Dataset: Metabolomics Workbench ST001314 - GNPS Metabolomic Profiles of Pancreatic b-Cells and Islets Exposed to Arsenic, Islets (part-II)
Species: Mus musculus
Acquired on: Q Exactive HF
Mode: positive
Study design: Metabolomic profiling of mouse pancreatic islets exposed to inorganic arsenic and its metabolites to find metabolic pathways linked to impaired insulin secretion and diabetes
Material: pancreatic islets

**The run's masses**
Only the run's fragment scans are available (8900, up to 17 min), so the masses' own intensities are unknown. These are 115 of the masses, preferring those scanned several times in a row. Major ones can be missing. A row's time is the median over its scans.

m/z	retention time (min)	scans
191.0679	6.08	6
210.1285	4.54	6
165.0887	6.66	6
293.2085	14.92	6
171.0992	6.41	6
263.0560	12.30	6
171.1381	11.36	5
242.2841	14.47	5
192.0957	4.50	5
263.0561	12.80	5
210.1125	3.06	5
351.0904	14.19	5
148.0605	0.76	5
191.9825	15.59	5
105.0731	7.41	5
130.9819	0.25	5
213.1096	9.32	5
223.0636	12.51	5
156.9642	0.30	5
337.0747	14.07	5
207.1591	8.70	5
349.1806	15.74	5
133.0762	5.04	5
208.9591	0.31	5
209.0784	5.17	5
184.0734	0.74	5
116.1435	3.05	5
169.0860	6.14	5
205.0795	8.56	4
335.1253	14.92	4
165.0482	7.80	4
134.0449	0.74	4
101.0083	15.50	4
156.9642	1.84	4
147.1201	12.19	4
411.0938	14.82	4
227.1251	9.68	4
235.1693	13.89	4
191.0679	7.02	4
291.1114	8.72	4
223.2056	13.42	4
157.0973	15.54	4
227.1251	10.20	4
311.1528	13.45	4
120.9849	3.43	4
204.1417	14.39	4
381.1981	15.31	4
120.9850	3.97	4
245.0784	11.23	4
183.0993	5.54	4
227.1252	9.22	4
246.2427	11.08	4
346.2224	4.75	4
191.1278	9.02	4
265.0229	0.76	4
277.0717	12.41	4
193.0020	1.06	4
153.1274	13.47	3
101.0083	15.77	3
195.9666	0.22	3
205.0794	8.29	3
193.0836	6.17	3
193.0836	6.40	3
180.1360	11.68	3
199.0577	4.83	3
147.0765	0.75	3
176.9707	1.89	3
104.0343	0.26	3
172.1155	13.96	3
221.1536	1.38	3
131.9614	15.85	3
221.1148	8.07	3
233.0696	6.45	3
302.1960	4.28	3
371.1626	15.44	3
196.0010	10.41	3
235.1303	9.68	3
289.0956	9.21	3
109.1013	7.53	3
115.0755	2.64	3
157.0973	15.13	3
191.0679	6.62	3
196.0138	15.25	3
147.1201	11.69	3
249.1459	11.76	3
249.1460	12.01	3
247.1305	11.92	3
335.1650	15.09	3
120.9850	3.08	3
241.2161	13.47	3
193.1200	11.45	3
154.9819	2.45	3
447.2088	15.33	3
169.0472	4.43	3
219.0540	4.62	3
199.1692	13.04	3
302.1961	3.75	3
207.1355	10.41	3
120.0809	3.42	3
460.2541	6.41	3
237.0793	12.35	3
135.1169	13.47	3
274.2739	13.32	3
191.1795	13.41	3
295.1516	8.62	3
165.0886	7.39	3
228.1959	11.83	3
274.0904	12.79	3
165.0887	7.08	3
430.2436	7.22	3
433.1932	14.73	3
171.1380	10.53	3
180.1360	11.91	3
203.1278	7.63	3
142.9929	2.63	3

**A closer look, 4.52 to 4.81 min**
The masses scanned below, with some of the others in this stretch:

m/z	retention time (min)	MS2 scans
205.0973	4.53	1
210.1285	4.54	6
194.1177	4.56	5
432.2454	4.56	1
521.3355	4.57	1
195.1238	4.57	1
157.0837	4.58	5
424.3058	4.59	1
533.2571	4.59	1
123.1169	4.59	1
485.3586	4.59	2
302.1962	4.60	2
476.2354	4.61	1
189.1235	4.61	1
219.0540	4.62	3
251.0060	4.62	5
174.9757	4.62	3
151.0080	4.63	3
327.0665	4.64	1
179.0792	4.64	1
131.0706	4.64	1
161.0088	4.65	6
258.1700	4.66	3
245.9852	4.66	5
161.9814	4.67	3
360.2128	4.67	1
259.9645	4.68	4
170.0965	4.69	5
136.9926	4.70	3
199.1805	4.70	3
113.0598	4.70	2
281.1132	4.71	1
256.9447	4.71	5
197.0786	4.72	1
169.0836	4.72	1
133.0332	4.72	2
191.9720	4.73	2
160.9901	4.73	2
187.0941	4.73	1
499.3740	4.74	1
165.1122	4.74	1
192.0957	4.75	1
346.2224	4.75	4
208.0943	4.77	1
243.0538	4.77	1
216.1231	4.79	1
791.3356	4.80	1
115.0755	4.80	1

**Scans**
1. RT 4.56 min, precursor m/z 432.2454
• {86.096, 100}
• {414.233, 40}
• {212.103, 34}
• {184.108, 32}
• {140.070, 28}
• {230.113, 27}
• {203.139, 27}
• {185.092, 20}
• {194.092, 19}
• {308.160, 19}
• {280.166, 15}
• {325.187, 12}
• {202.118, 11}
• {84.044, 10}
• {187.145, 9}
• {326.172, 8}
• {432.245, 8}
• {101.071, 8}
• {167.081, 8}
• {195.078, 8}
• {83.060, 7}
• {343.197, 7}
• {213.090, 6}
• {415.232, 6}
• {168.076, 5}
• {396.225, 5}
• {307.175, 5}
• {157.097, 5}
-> Likely formula C18H33N5O7 ([M+H]+, ion C18H34N5O7+). Confidence 0.99.
Peak assignments:
  432.245 C18H34N5O7+ (precursor)
  414.233 C18H32N5O6+ (loss of H2O)
  396.225 C18H30N5O5+ (loss of 2 H2O)
  343.197 C15H27N4O5+ (loss of C3H7NO2)
  325.187 C15H25N4O4+
  308.160 C15H22N3O4+
  280.166 C14H22N3O3+
  230.113 C9H16N3O4+
  212.103 C9H14N3O3+
  203.139 C9H19N2O3+
  202.118 C8H16N3O3+
  194.092 C9H12N3O2+
  187.145 C9H19N2O2+
  185.092 C8H13N2O3+
  184.108 C8H14N3O2+
  168.076 C7H10N3O2+
  167.081 C8H11N2O2+
  157.097 C7H13N2O2+
  140.070 C7H10NO2+
  101.071 C4H9N2O+
  86.096 C5H12N+
  84.044 C4H6NO+
  83.060 C4H7N2+
Candidates for C18H33N5O7 [M+H]+, with the chance of each:
  CC(C)CC(NC(=O)C(NC(=O)C(N)CCC(N)=O)C(C)O)C(=O)NC(C)C(=O)O (in silico) (13%)
  other (87%)

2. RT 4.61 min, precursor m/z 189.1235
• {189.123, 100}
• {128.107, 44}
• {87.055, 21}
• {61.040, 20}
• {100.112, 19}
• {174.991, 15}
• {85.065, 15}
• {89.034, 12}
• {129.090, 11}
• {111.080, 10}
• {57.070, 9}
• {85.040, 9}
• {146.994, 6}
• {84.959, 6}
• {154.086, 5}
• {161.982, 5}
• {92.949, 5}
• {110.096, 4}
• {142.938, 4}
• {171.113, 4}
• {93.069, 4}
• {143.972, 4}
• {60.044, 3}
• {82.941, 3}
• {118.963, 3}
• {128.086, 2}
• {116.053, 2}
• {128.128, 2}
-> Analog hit: prima-1 | O=C1C2CCN(CC2)C1(CO)CO | [M+NH4]+ | delta -14.0157 | -CH2. Formula C8H13NO3, [M+NH4]+. The scaffold is a hypothesis.
Peak assignments:
  189.123 C8H17N2O3+ (precursor)
  171.113 C8H15N2O2+ (loss of H2O)
  154.086 C8H12NO2+ (loss of H2O + NH3)
  129.090 C7H13O2+ (loss of CH4N2O)
  128.107 C7H14NO+ (loss of CH3NO2)
  111.080 C7H11O+ (loss of CH6N2O2)
  110.096 C7H12N+ (loss of CH5NO3)
  100.112 C6H14N+ (loss of C2H3NO3)
  93.069 C7H9+
  89.034 C2H5N2O2+
  87.055 C3H7N2O+
  85.065 C5H9O+
  85.040 C3H5N2O+
  60.044 C2H6NO+
  57.070 C4H9+

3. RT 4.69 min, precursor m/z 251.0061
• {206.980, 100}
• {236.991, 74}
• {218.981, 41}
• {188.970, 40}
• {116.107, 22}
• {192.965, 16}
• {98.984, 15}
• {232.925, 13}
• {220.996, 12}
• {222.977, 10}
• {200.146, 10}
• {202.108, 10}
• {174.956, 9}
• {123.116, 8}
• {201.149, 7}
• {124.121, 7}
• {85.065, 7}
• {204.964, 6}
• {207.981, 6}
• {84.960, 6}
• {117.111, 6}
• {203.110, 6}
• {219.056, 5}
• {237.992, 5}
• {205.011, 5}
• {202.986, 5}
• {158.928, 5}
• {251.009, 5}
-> Reads as inorganic or metal-containing ion. Confidence 0.80.

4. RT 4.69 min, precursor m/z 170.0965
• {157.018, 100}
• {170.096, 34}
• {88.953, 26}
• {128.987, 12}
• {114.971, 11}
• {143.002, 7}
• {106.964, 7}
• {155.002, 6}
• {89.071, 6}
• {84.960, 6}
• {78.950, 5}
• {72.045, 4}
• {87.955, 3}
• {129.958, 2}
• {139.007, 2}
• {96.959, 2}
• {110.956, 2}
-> Best ion formula, uncertain: C12H12N+. Much of the strong signal is not assigned to this ion.

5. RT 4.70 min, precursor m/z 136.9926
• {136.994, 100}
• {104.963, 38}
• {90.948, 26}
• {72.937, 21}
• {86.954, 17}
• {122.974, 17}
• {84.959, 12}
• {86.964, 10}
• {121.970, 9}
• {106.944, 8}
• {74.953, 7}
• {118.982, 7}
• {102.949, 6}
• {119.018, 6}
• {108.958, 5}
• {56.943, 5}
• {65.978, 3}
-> Reads as inorganic or metal-containing ion. Confidence 0.80.

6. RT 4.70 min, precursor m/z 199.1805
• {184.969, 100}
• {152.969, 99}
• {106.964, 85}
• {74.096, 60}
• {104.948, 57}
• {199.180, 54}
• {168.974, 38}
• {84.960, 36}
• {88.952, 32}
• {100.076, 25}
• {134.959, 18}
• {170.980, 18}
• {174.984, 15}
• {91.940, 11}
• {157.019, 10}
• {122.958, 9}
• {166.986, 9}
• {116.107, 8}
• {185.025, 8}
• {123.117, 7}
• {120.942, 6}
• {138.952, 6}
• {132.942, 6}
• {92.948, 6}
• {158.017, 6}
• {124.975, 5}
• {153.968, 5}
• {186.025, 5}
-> Reads as inorganic or metal-containing ion. Confidence 0.80.

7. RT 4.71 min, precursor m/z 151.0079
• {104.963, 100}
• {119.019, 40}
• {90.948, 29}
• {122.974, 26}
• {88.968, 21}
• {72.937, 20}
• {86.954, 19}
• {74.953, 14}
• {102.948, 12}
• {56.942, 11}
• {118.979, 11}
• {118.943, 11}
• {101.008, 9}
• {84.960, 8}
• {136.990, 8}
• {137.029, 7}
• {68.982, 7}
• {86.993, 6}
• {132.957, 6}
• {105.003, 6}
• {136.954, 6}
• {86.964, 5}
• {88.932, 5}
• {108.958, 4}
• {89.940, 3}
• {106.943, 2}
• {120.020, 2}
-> Reads as inorganic or metal-containing ion. Confidence 0.80.

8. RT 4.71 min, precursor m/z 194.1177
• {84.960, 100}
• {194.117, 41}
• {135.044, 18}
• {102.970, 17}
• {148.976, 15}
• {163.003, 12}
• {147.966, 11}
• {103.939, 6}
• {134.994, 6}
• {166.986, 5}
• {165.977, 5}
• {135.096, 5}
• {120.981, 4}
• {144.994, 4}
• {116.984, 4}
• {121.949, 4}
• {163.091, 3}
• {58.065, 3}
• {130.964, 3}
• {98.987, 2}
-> Best ion formula, uncertain: C11H16NO2+. This spectrum alone may not be enough to confirm it. Much of the strong signal is not assigned to this ion.

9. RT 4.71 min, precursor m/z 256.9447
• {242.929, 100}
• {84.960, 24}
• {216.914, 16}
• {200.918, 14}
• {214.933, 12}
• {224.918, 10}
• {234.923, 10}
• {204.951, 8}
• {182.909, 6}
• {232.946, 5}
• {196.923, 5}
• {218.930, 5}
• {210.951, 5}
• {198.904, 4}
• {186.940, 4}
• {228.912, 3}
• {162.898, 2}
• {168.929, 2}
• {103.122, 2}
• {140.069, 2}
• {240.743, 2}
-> Reads as inorganic or metal-containing ion. Confidence 0.80.

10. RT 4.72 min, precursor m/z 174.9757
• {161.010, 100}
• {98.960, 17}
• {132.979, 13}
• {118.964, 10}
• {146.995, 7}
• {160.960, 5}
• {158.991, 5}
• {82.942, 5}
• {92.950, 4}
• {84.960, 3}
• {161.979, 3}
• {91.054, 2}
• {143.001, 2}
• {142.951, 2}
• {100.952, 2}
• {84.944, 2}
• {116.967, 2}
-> Reads as inorganic or metal-containing ion. Confidence 0.80.

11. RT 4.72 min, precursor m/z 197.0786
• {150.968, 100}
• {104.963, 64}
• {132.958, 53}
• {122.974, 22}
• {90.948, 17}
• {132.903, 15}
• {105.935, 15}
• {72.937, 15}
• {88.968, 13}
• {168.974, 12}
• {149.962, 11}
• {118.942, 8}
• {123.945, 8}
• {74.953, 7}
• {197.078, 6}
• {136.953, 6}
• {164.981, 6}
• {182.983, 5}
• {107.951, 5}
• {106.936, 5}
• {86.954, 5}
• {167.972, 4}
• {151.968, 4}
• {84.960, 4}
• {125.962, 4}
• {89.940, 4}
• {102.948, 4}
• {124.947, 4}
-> Reads as inorganic or metal-containing ion. Confidence 0.80.

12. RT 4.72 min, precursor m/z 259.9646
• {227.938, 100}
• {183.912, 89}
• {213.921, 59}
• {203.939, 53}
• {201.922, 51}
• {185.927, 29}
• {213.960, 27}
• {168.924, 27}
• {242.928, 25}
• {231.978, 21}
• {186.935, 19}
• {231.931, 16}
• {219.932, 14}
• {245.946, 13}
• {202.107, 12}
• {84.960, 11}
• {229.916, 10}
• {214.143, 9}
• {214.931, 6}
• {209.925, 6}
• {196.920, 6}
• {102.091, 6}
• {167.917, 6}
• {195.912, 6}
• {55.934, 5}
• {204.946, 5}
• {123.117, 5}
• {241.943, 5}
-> Reads as inorganic or metal-containing ion. Confidence 0.80.

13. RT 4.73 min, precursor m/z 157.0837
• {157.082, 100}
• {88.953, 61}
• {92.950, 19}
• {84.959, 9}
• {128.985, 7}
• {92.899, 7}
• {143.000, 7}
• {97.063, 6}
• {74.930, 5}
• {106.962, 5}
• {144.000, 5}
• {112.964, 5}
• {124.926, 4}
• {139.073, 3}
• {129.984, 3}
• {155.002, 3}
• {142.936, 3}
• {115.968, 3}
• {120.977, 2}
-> Reads as inorganic or metal-containing ion. A better scan would help confirm this. Confidence 0.78.

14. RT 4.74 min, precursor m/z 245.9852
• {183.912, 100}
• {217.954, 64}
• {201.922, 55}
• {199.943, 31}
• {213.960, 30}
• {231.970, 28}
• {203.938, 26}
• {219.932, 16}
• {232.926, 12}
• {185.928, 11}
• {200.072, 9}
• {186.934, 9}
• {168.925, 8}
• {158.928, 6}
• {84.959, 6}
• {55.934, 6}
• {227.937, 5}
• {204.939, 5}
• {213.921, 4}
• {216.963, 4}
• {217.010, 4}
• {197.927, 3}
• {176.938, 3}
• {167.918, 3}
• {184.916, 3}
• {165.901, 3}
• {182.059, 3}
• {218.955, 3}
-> Reads as inorganic or metal-containing ion. Confidence 0.80.

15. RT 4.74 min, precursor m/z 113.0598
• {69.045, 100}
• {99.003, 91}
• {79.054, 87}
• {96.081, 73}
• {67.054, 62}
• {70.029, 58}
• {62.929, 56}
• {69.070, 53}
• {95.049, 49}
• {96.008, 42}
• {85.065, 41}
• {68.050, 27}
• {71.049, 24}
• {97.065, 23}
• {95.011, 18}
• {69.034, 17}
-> Likely formula C6H8O2 ([M+H]+, ion C6H9O2+).

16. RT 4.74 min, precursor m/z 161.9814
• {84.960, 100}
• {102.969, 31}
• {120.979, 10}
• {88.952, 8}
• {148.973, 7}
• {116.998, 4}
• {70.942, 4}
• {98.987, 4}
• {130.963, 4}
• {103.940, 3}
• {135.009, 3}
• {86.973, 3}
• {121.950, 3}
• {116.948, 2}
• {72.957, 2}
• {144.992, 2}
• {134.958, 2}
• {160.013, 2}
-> Reads as inorganic or metal-containing ion. Confidence 0.80.

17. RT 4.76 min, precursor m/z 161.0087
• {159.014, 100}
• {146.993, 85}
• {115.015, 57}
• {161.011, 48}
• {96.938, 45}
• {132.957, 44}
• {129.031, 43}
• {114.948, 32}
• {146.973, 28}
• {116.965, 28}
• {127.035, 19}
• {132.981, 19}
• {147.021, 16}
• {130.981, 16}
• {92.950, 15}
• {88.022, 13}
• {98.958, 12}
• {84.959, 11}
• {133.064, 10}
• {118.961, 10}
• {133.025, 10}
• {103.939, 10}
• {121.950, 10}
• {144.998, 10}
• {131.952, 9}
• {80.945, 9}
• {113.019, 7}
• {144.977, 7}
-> Precursor loses C3H6 to 118.961.

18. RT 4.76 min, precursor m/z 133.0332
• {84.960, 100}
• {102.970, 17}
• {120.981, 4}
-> Reads as inorganic or metal-containing ion. Confidence 0.80.

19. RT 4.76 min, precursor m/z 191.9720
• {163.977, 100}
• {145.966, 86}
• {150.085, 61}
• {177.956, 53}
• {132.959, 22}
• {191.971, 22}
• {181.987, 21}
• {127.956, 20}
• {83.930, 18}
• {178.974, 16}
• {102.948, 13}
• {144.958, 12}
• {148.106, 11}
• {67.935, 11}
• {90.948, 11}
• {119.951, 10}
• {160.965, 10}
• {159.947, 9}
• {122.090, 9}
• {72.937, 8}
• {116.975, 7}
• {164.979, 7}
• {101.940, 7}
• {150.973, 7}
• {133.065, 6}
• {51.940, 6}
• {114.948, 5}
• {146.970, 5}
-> Reads as inorganic or metal-containing ion. Confidence 0.80.

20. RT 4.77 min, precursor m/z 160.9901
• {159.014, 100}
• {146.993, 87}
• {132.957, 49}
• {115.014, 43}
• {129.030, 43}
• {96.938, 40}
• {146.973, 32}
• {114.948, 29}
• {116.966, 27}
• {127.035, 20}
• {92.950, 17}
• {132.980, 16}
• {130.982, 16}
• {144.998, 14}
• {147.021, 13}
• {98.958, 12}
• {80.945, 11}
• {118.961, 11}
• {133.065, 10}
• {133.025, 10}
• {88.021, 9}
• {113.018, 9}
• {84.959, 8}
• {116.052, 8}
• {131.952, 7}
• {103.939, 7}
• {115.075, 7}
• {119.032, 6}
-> Precursor loses C2H6O to 114.948.

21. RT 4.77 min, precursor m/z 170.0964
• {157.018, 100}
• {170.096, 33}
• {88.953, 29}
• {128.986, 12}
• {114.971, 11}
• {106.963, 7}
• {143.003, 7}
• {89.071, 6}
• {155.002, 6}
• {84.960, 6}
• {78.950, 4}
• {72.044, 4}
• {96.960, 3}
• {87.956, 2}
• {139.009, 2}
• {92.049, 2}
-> Best ion formula, uncertain: C12H12N+. Much of the strong signal is not assigned to this ion.

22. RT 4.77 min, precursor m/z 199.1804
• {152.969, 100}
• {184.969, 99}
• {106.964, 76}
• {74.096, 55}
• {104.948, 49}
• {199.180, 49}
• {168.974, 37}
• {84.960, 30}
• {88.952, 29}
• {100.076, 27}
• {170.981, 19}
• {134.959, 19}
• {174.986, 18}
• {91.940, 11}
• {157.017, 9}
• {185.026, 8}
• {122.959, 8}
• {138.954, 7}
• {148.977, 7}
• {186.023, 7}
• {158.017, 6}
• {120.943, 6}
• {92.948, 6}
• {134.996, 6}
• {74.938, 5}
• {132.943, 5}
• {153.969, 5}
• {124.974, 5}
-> Reads as inorganic or metal-containing ion. Confidence 0.80.

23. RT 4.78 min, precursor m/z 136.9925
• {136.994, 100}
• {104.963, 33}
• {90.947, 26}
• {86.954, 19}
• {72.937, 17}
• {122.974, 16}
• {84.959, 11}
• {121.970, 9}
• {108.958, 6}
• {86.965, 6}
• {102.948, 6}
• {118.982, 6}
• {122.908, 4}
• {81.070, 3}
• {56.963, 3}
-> Reads as inorganic or metal-containing ion. Confidence 0.80.

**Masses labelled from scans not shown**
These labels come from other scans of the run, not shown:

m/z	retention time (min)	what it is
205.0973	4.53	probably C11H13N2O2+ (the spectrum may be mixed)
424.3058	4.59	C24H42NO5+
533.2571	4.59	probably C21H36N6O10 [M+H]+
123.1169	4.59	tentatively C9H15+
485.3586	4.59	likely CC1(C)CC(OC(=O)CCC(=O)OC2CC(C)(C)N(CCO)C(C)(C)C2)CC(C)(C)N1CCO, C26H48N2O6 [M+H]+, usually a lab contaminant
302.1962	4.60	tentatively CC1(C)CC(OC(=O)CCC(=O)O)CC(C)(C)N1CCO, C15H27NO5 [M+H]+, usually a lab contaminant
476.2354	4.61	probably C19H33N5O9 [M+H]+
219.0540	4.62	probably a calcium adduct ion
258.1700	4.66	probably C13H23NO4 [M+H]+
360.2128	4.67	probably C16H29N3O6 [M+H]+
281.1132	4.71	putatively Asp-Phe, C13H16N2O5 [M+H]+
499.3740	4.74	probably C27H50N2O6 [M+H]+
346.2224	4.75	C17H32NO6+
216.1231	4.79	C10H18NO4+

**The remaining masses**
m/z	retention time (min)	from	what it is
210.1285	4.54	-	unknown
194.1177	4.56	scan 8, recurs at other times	tentatively C11H16NO2+ (the spectrum may be mixed) (perhaps background, or a peak's tail)
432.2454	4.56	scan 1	probably C18H33N5O7 [M+H]+
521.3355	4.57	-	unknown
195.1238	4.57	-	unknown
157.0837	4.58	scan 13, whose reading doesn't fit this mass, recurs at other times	unknown (perhaps background, or a peak's tail)
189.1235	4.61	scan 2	probably C8H13NO3 [M+NH4]+
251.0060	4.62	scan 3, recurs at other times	probably an inorganic or metal-containing ion (perhaps background, or a peak's tail)
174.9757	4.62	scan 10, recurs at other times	probably an inorganic or metal-containing ion (perhaps background, or a peak's tail)
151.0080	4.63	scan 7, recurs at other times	probably an inorganic or metal-containing ion (perhaps background, or a peak's tail)
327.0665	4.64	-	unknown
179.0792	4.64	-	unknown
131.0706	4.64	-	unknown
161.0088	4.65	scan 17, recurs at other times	unknown (perhaps background, or a peak's tail)
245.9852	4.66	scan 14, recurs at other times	probably an inorganic or metal-containing ion (perhaps background, or a peak's tail)
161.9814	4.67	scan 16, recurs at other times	probably an inorganic or metal-containing ion (perhaps background, or a peak's tail)
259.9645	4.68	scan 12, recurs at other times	probably an inorganic or metal-containing ion (perhaps background, or a peak's tail)
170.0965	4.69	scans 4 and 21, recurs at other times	tentatively C12H12N+ (the spectrum may be mixed) (perhaps background, or a peak's tail)
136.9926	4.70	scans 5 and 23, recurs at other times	probably an inorganic or metal-containing ion (perhaps background, or a peak's tail)
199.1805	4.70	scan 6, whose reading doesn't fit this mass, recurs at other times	unknown (perhaps background, or a peak's tail)
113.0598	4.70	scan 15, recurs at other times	probably C6H8O2 [M+H]+ (perhaps background, or a peak's tail)
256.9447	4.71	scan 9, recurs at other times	probably an inorganic or metal-containing ion (perhaps background, or a peak's tail)
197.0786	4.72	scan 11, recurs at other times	probably an inorganic or metal-containing ion (perhaps background, or a peak's tail)
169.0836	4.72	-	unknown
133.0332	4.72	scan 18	probably an inorganic or metal-containing ion
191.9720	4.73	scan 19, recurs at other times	probably an inorganic or metal-containing ion (perhaps background, or a peak's tail)
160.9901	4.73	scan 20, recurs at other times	unknown (perhaps background, or a peak's tail)
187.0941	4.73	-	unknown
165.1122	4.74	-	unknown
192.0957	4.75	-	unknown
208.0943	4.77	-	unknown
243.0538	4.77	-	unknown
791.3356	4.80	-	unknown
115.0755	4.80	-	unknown